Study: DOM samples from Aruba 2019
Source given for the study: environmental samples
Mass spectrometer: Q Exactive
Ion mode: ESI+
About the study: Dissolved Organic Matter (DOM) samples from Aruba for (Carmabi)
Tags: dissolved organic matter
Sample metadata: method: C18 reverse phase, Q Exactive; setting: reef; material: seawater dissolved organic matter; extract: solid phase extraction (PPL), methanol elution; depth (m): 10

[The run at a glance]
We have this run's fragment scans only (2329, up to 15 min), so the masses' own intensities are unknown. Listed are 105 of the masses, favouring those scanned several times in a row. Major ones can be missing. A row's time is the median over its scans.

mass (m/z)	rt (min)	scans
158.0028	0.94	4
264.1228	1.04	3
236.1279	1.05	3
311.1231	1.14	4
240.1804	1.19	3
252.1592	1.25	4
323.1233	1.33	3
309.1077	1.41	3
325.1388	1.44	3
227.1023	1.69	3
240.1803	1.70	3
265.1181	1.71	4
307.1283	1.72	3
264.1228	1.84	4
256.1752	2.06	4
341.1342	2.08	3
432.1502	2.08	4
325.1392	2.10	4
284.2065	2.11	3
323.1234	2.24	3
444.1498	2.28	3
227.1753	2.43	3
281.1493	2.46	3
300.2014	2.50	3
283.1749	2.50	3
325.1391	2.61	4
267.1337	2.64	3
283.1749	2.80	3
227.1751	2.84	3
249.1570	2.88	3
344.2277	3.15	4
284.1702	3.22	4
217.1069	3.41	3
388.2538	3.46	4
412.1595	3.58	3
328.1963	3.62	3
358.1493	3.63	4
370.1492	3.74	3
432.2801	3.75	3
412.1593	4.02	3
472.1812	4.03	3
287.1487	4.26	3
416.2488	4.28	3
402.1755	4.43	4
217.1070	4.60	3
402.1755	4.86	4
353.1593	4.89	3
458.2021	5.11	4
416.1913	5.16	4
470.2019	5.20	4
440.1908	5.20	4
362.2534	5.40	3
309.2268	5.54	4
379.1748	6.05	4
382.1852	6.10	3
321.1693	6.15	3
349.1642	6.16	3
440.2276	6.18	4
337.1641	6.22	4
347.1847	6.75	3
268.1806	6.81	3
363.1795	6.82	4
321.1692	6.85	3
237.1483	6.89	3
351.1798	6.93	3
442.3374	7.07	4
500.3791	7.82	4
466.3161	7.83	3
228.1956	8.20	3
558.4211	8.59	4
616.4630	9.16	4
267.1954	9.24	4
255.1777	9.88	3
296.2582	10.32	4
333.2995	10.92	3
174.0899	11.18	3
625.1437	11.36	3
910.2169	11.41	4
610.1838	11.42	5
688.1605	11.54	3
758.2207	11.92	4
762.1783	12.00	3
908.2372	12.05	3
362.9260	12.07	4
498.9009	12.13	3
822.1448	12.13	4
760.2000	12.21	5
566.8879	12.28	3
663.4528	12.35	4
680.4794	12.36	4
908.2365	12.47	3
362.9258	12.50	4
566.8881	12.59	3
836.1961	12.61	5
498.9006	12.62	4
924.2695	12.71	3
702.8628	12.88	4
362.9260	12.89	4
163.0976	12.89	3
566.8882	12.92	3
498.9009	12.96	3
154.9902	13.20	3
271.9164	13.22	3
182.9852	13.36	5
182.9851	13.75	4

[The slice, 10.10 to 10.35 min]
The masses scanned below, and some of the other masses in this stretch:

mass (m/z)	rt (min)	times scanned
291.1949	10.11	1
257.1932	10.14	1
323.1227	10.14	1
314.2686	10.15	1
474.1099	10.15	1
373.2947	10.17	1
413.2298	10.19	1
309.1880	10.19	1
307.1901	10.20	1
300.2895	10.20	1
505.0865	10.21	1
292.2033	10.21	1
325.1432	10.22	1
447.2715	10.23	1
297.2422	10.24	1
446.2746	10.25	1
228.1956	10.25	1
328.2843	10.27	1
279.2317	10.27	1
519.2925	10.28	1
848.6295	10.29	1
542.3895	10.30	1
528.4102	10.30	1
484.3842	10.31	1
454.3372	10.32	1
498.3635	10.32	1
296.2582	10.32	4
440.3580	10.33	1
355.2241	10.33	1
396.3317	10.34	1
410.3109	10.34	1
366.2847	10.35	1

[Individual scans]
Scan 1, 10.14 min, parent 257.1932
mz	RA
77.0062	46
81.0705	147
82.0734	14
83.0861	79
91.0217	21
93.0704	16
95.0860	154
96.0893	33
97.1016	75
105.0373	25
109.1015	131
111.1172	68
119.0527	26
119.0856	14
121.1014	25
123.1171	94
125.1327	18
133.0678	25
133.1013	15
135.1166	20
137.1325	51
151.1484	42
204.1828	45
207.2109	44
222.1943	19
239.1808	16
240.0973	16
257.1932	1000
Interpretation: Ion formula C15H29OS+; adduct and structure open. Confidence 0.95.
Peaks: 257.1932: C15H29OS+ precursor; 207.2109: C15H27+ loss of H2OS; 151.1484: C11H19+ loss of C4H10OS; 137.1325: C10H17+ loss of C5H12OS; 135.1166: C10H15+; 133.1013: C10H13+; 133.0678: C6H13OS+ loss of C9H16; 125.1327: C9H17+ loss of C6H12OS; 123.1171: C9H15+ loss of C6H14OS; 121.1014: C9H13+; 119.0856: C9H11+; 119.0527: C5H11OS+ loss of C10H18; 111.1172: C8H15+ loss of C7H14OS; 109.1015: C8H13+ loss of C7H16OS; 105.0373: C4H9OS+ loss of C11H20; 97.1016: C7H13+ loss of C8H16OS; 95.0860: C7H11+ loss of C8H18OS; 93.0704: C7H9+; 91.0217: C3H7OS+ loss of C12H22; 83.0861: C6H11+ loss of C9H18OS; 81.0705: C6H9+ loss of C9H20OS; 77.0062: C2H5OS+ loss of C13H24

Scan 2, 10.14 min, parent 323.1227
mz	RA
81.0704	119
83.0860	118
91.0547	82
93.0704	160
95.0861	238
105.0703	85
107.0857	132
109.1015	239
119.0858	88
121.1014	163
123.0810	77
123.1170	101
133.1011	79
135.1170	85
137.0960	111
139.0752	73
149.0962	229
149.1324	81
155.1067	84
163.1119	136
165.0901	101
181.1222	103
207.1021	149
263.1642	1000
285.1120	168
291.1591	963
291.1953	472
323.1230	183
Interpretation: Fragments with one fitting formula: 163.1119 C11H15O+, 155.1067 C9H15O2+, 149.0962 C10H13O+, 137.0960 C9H13O+, 135.1170 C10H15+, 133.1011 C10H13+, 123.1170 C9H15+, 123.0810 C8H11O+, 121.1014 C9H13+, 119.0858 C9H11+, 109.1015 C8H13+, 107.0857 C8H11+, 105.0703 C8H9+, 95.0861 C7H11+, 93.0704 C7H9+, 91.0547 C7H7+, 83.0860 C6H11+, 81.0704 C6H9+.

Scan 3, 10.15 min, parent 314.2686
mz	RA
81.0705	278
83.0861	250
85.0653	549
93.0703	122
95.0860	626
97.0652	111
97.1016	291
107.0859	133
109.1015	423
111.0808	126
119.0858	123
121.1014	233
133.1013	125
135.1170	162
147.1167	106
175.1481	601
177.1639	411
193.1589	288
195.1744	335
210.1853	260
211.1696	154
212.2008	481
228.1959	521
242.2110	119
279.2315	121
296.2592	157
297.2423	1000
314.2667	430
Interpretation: Ion formula C18H36NO3+; adduct and structure open. Confidence 0.97.
Peaks: 314.2667: C18H36NO3+ precursor; 297.2423: C18H33O3+ loss of NH3; 296.2592: C18H34NO2+ loss of H2O; 279.2315: C18H31O2+ loss of H2O + NH3; 242.2110: C14H28NO2+ loss of C4H8O; 228.1959: C13H26NO2+ loss of C5H10O; 212.2008: C13H26NO+ loss of C5H10O2; 211.1696: C13H23O2+ loss of C5H13NO; 210.1853: C13H24NO+ loss of C5H12O2; 195.1744: C13H23O+ loss of C5H13NO2; 147.1167: C11H15+; 135.1170: C10H15+; 133.1013: C10H13+; 121.1014: C9H13+; 119.0858: C9H11+; 111.0808: C7H11O+; 109.1015: C8H13+; 107.0859: C8H11+; 97.1016: C7H13+; 97.0652: C6H9O+; 95.0860: C7H11+; 93.0703: C7H9+; 85.0653: C5H9O+; 83.0861: C6H11+; 81.0705: C6H9+

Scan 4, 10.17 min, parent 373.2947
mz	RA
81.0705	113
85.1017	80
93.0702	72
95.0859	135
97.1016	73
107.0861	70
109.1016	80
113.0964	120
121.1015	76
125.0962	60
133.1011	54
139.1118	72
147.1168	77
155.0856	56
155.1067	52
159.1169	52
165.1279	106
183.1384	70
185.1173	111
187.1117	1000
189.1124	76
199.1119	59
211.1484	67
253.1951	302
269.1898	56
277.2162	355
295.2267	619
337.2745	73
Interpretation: Formula candidates: C21H41O5+ 0.89. The first would be C21H40O5 as [M+H]+. Under C21H41O5+: assigned product ions: 337.2745 C21H37O3+, 295.2267 C18H31O3+, 277.2162 C18H29O2+, 189.1124 C9H17O4+, 187.1117 C13H15O+, 185.1173 C10H17O3+, 183.1384 C11H19O2+, 165.1279 C11H17O+, 159.1169 C12H15+, 155.1067 C9H15O2+, 155.0856 C12H11+, 147.1168 C11H15+, 139.1118 C9H15O+, 133.1011 C10H13+, 125.0962 C8H13O+, 121.1015 C9H13+, 113.0964 C7H13O+, 109.1016 C8H13+, 107.0861 C8H11+, 97.1016 C7H13+, 95.0859 C7H11+, 93.0702 C7H9+, 85.1017 C6H13+, 81.0705 C6H9+.

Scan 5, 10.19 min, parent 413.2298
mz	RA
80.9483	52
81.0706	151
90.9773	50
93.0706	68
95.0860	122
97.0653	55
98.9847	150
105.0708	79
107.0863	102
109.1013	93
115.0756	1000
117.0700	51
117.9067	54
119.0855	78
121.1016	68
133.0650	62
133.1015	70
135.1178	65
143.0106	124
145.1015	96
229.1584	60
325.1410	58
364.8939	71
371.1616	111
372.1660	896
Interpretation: Tentative composition C23H34NaO5+. Confidence 0.69.
Peaks: 325.1410: C18H22NaO4+ loss of C5H12O; 229.1584: C16H21O+ loss of C7H13NaO4; 145.1015: C11H13+; 143.0106: C7H4NaO2+; 135.1178: C10H15+; 133.1015: C10H13+; 133.0650: C9H9O+; 121.1016: C9H13+; 119.0855: C9H11+; 117.0700: C9H9+; 115.0756: C6H11O2+; 109.1013: C8H13+; 107.0863: C8H11+; 105.0708: C8H9+; 97.0653: C6H9O+; 95.0860: C7H11+; 93.0706: C7H9+; 81.0706: C6H9+

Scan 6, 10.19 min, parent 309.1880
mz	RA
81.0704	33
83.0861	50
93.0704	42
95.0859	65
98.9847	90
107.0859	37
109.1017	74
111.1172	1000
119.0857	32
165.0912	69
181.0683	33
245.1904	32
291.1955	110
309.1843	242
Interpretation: Tentative composition C18H29O2S+. This ion alone may not settle the call. Confidence 0.74.
Peaks: 165.0912: C10H13O2+ loss of C8H16S; 111.1172: C8H15+ loss of C10H14O2S; 109.1017: C8H13+; 95.0859: C7H11+; 93.0704: C7H9+; 83.0861: C6H11+

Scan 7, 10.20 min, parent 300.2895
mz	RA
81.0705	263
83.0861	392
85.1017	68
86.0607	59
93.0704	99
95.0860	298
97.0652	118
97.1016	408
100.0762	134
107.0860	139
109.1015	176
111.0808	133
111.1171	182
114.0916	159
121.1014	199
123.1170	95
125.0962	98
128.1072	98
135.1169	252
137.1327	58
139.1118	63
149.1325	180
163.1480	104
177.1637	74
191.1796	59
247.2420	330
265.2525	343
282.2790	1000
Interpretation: Ion formula C18H38NO2+; adduct and structure open. Confidence 1.00.
Peaks: 282.2790: C18H36NO+ loss of H2O; 265.2525: C18H33O+ loss of H2O + NH3; 247.2420: C18H31+ loss of 2 H2O + NH3; 163.1480: C12H19+; 149.1325: C11H17+; 139.1118: C9H15O+; 137.1327: C10H17+; 135.1169: C10H15+; 128.1072: C7H14NO+ loss of C11H24O; 125.0962: C8H13O+; 123.1170: C9H15+; 121.1014: C9H13+; 114.0916: C6H12NO+ loss of C12H26O; 111.1171: C8H15+ loss of C10H23NO2; 111.0808: C7H11O+; 109.1015: C8H13+; 107.0860: C8H11+; 100.0762: C5H10NO+; 97.1016: C7H13+; 97.0652: C6H9O+; 95.0860: C7H11+; 93.0704: C7H9+; 86.0607: C4H8NO+; 85.1017: C6H13+; 83.0861: C6H11+; 81.0705: C6H9+

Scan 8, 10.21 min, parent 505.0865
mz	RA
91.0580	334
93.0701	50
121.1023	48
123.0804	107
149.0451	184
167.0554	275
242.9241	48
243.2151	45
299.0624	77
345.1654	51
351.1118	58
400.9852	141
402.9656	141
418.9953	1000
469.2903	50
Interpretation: Fragments with one fitting formula: 149.0451 C5H9O5+, 123.0804 C8H11O+.

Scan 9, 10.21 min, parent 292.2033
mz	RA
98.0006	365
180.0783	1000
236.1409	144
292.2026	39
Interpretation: Likely formula C14H30NO3P ([M+H]+, ion C14H31NO3P+). Confidence 0.88. Class: Organic phosphoric acids and derivatives.
Candidates for C14H30NO3P [M+H]+, with the chance of each: N-[bis[(2-methylpropan-2-yl)oxy]phosphoryl]cyclohexanamine, CC(C)(C)OP(=O)(NC1CCCCC1)OC(C)(C)C, p=0.10; N-dibutoxyphosphorylcyclohexanamine, CCCCOP(=O)(NC1CCCCC1)OCCCC, p=0.07; not listed, p=0.83
Peaks: 292.2026: C14H31NO3P+ precursor; 236.1409: C10H23NO3P+ loss of C4H8; 180.0783: C6H15NO3P+ loss of C8H16

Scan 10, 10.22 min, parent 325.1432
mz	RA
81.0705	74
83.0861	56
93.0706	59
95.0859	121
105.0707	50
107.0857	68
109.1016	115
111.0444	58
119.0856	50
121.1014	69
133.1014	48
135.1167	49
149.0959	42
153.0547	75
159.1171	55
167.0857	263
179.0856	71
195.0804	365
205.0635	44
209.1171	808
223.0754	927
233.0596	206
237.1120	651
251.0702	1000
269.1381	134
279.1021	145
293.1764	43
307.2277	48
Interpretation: Likely formula C20H20O4 ([M+H]+, ion C20H21O4+). Confidence 0.81.
Peaks: 279.1021: C18H15O3+ loss of C2H6O; 251.0702: C16H11O3+ loss of C4H10O; 237.1120: C13H17O4+ loss of C7H4; 223.0754: C15H11O2+ loss of C5H10O2; 209.1171: C12H17O3+ loss of C8H4O; 195.0804: C14H11O+ loss of C6H10O3; 179.0856: C14H11+ loss of C6H10O4; 167.0857: C13H11+ loss of C7H10O4; 159.1171: C12H15+ loss of C8H6O4; 153.0547: C8H9O3+ loss of C12H12O; 149.0959: C10H13O+ loss of C10H8O3; 135.1167: C10H15+ loss of C10H6O4; 133.1014: C10H13+ loss of C10H8O4; 121.1014: C9H13+; 119.0856: C9H11+; 111.0444: C6H7O2+; 109.1016: C8H13+; 107.0857: C8H11+; 105.0707: C8H9+; 95.0859: C7H11+; 93.0706: C7H9+; 83.0861: C6H11+; 81.0705: C6H9+

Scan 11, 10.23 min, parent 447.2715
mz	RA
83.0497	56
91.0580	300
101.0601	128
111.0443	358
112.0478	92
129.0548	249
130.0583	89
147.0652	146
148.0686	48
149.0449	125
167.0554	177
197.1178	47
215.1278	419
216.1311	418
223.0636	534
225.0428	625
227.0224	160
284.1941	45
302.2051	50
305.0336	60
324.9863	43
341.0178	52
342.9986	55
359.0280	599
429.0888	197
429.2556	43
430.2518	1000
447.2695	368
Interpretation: Reads as siloxane background ion. This scan alone may not settle the call. Confidence 0.93.

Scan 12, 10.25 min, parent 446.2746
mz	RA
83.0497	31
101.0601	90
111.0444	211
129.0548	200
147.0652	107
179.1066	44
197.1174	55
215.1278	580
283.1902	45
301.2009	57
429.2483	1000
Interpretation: Ion formula C22H40NO8+; adduct and structure open. Confidence 1.00.
Peaks: 429.2483: C22H37O8+ loss of NH3; 301.2009: C16H29O5+ loss of C6H11NO3; 283.1902: C16H27O4+ loss of C6H13NO4; 215.1278: C11H19O4+; 197.1174: C11H17O3+; 179.1066: C11H15O2+; 147.0652: C6H11O4+; 129.0548: C6H9O3+; 111.0444: C6H7O2+; 101.0601: C5H9O2+

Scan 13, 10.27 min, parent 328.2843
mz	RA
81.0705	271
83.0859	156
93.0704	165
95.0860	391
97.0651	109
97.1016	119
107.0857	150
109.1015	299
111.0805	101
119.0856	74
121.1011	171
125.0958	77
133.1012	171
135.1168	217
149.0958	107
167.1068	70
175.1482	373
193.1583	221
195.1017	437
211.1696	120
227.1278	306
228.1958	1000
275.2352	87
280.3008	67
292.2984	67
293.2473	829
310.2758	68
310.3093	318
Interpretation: Ion formula C19H38NO3+; adduct and structure open. Confidence 0.98.
Peaks: 293.2473: C19H33O2+ loss of H2O + NH3; 228.1958: C13H26NO2+ loss of C6H12O; 211.1696: C13H23O2+ loss of C6H15NO; 175.1482: C13H19+; 167.1068: C10H15O2+; 149.0958: C10H13O+; 135.1168: C10H15+; 133.1012: C10H13+; 125.0958: C8H13O+; 121.1011: C9H13+; 119.0856: C9H11+; 111.0805: C7H11O+; 109.1015: C8H13+; 107.0857: C8H11+; 97.1016: C7H13+; 97.0651: C6H9O+; 95.0860: C7H11+; 93.0704: C7H9+; 83.0859: C6H11+; 81.0705: C6H9+

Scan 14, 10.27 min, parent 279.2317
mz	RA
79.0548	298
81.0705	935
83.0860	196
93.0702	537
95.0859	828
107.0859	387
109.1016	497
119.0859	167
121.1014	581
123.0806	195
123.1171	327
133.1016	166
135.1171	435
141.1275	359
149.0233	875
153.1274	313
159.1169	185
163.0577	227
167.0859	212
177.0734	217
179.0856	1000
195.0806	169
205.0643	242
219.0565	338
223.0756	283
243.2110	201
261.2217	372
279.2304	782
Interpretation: Precursor loses H2O to 261.2217, 2 H2O to 243.2110. Fragments with one fitting formula: 153.1274 C10H17O+, 141.1275 C9H17O+, 135.1171 C10H15+, 133.1016 C10H13+, 123.1171 C9H15+, 123.0806 C8H11O+, 121.1014 C9H13+, 119.0859 C9H11+, 109.1016 C8H13+, 107.0859 C8H11+, 95.0859 C7H11+, 93.0702 C7H9+, 83.0860 C6H11+, 81.0705 C6H9+, 79.0548 C6H7+.

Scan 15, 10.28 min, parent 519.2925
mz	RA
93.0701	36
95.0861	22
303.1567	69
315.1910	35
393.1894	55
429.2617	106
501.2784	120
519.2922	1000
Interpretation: Likely formula C27H44O8 ([M+Na]+, ion C27H44NaO8+). Confidence 0.92.
Peaks: 519.2922: C27H44NaO8+ precursor; 429.2617: C24H38NaO5+ loss of C3H6O3; 393.1894: C19H30NaO7+ loss of C8H14O; 303.1567: C16H24NaO4+; 95.0861: C7H11+; 93.0701: C7H9+

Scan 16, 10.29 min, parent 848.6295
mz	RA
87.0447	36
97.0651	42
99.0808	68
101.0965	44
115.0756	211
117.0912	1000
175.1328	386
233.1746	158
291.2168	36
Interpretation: [M+NH4]+ of C42H86O15, probably CC(O)COC(C)COC(C)COC(C)COC(C)COC(C)COC(C)COC(C)COC(C)COC(C)COC(C)COC(C)COC(C)COC(C)CO. Confidence 0.78. Class: Organooxygen compounds.
Candidates for C42H86O15 [M+NH4]+, with the chance of each: CC(O)COC(C)COC(C)COC(C)COC(C)COC(C)COC(C)COC(C)COC(C)COC(C)COC(C)COC(C)COC(C)COC(C)CO, p=0.78; not listed, p=0.22
Peaks: 233.1746: C12H25O4+; 175.1328: C9H19O3+; 117.0912: C6H13O2+; 115.0756: C6H11O2+; 101.0965: C6H13O+; 99.0808: C6H11O+; 97.0651: C6H9O+

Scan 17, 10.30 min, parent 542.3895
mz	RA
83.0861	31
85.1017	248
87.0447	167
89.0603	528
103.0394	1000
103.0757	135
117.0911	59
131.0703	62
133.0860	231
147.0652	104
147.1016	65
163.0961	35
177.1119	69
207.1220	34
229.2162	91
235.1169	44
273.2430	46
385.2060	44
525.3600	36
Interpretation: Tentatively CCCCCCCCCCOCCOCCOCCOCCOCCOCCOCCOCC(=O)O or a related isomer (C26H52O10, [M+NH4]+). Confidence 0.67. Class: Carboxylic acids and derivatives.
Peaks: 273.2430: C16H33O3+; 229.2162: C14H29O2+; 177.1119: C8H17O4+; 147.1016: C7H15O3+; 147.0652: C6H11O4+; 133.0860: C6H13O3+; 131.0703: C6H11O3+; 117.0911: C6H13O2+; 103.0757: C5H11O2+; 103.0394: C4H7O3+; 89.0603: C4H9O2+; 87.0447: C4H7O2+; 85.1017: C6H13+

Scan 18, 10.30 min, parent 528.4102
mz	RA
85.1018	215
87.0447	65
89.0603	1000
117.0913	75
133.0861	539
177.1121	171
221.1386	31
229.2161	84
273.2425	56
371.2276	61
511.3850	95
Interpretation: Tentatively CCCCCCCCCCOCCOCCOCCOCCOCCOCCOCCOCCO or a related isomer (C26H54O9, [M+NH4]+). Confidence 0.70. Class: Organooxygen compounds.
Peaks: 511.3850: C26H55O9+ loss of NH3; 371.2276: C16H35O9+ loss of C10H23N; 273.2425: C16H33O3+; 229.2161: C14H29O2+; 177.1121: C8H17O4+; 133.0861: C6H13O3+; 117.0913: C6H13O2+; 89.0603: C4H9O2+; 87.0447: C4H7O2+; 85.1018: C6H13+

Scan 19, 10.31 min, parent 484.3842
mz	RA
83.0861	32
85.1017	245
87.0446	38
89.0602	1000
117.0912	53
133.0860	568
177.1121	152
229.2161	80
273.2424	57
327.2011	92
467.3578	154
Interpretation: Tentatively CCCCCCCCCCOCCOCCOCCOCCOCCOCCOCCO or a related isomer (C24H50O8, [M+NH4]+). Confidence 0.66.
Peaks: 467.3578: C24H51O8+ loss of NH3; 327.2011: C14H31O8+ loss of C10H23N; 229.2161: C14H29O2+; 177.1121: C8H17O4+; 133.0860: C6H13O3+; 117.0912: C6H13O2+; 89.0602: C4H9O2+; 85.1017: C6H13+

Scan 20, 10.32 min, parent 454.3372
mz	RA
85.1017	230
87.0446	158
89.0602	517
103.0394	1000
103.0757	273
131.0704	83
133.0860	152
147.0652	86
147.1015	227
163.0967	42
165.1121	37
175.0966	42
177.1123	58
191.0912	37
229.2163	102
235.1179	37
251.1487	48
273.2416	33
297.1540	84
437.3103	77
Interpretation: Tentatively CCCCCCCCCCOCCOCCOCCOCCOCCOCC(=O)O or a related isomer (C22H44O8, [M+NH4]+). Confidence 0.57.
Peaks: 437.3103: C22H45O8+ loss of NH3; 297.1540: C12H25O8+ loss of C10H23N; 251.1487: C11H23O6+; 229.2163: C14H29O2+; 177.1123: C8H17O4+; 175.0966: C8H15O4+; 163.0967: C7H15O4+; 147.1015: C7H15O3+; 147.0652: C6H11O4+; 133.0860: C6H13O3+; 131.0704: C6H11O3+; 103.0757: C5H11O2+; 103.0394: C4H7O3+; 89.0602: C4H9O2+; 87.0446: C4H7O2+; 85.1017: C6H13+

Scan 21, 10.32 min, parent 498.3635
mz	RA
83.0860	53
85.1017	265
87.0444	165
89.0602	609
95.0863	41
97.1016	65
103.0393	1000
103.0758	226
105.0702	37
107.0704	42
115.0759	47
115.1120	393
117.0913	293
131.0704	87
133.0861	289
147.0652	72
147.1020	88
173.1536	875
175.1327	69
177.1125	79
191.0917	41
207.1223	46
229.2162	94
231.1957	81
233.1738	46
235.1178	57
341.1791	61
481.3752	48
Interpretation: Tentatively CCCCCCCCCCOCCOCCOCCOCCOCCOCCOCC(=O)O or a related isomer (C24H48O9, [M+NH4]+). Confidence 0.64.
Peaks: 235.1178: C10H19O6+; 231.1957: C13H27O3+; 229.2162: C14H29O2+; 207.1223: C9H19O5+; 191.0917: C8H15O5+; 177.1125: C8H17O4+; 175.1327: C9H19O3+; 173.1536: C10H21O2+; 147.1020: C7H15O3+; 147.0652: C6H11O4+; 133.0861: C6H13O3+; 131.0704: C6H11O3+; 117.0913: C6H13O2+; 115.1120: C7H15O+; 115.0759: C6H11O2+; 107.0704: C4H11O3+; 103.0758: C5H11O2+; 103.0393: C4H7O3+; 97.1016: C7H13+; 95.0863: C7H11+; 89.0602: C4H9O2+; 87.0444: C4H7O2+; 85.1017: C6H13+; 83.0860: C6H11+

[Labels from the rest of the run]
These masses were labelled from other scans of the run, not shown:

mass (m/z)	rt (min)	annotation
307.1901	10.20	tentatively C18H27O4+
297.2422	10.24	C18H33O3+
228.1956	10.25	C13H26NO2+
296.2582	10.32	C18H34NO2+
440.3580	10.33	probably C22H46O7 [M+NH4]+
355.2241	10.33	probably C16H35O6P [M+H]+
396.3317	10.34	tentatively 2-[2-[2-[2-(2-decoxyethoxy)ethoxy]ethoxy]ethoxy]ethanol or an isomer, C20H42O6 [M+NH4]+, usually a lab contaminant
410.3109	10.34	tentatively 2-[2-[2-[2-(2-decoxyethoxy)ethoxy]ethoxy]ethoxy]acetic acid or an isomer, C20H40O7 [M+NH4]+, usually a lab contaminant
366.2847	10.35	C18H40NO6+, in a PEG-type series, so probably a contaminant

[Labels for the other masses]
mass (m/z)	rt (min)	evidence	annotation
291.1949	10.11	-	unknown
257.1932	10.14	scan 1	C15H29OS+
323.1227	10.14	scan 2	unknown
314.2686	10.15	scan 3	C18H36NO3+
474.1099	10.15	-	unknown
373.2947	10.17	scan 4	unknown
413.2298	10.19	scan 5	tentatively C23H34NaO5+
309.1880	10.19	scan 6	tentatively C18H29O2S+
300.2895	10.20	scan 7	C18H38NO2+
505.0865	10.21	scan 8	unknown
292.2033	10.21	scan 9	probably C14H30NO3P [M+H]+
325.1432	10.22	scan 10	probably C20H20O4 [M+H]+
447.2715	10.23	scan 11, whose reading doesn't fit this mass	unknown
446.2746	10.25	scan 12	C22H40NO8+
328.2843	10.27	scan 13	C19H38NO3+
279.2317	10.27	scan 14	unknown
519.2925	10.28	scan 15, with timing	probably C27H44O8 [M+Na]+, though it may just be [M+K]+ of the molecule that gives 498.3635 (tentatively CCCCCCCCCCOCCOCCOCCOCCOCCOCCOCC(=O)O or an isomer), usually a lab contaminant
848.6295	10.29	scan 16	likely CC(O)COC(C)COC(C)COC(C)COC(C)COC(C)COC(C)COC(C)COC(C)COC(C)COC(C)COC(C)COC(C)COC(C)CO, C42H86O15 [M+NH4]+, usually a lab contaminant
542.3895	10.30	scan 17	tentatively CCCCCCCCCCOCCOCCOCCOCCOCCOCCOCCOCC(=O)O or an isomer, C26H52O10 [M+NH4]+, usually a lab contaminant
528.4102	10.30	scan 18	tentatively CCCCCCCCCCOCCOCCOCCOCCOCCOCCOCCOCCO or an isomer, C26H54O9 [M+NH4]+, usually a lab contaminant
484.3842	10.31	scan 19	tentatively CCCCCCCCCCOCCOCCOCCOCCOCCOCCOCCO or an isomer, C24H50O8 [M+NH4]+, usually a lab contaminant
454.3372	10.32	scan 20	tentatively CCCCCCCCCCOCCOCCOCCOCCOCCOCC(=O)O or an isomer, C22H44O8 [M+NH4]+, usually a lab contaminant
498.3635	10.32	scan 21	tentatively CCCCCCCCCCOCCOCCOCCOCCOCCOCCOCC(=O)O or an isomer, C24H48O9 [M+NH4]+, usually a lab contaminant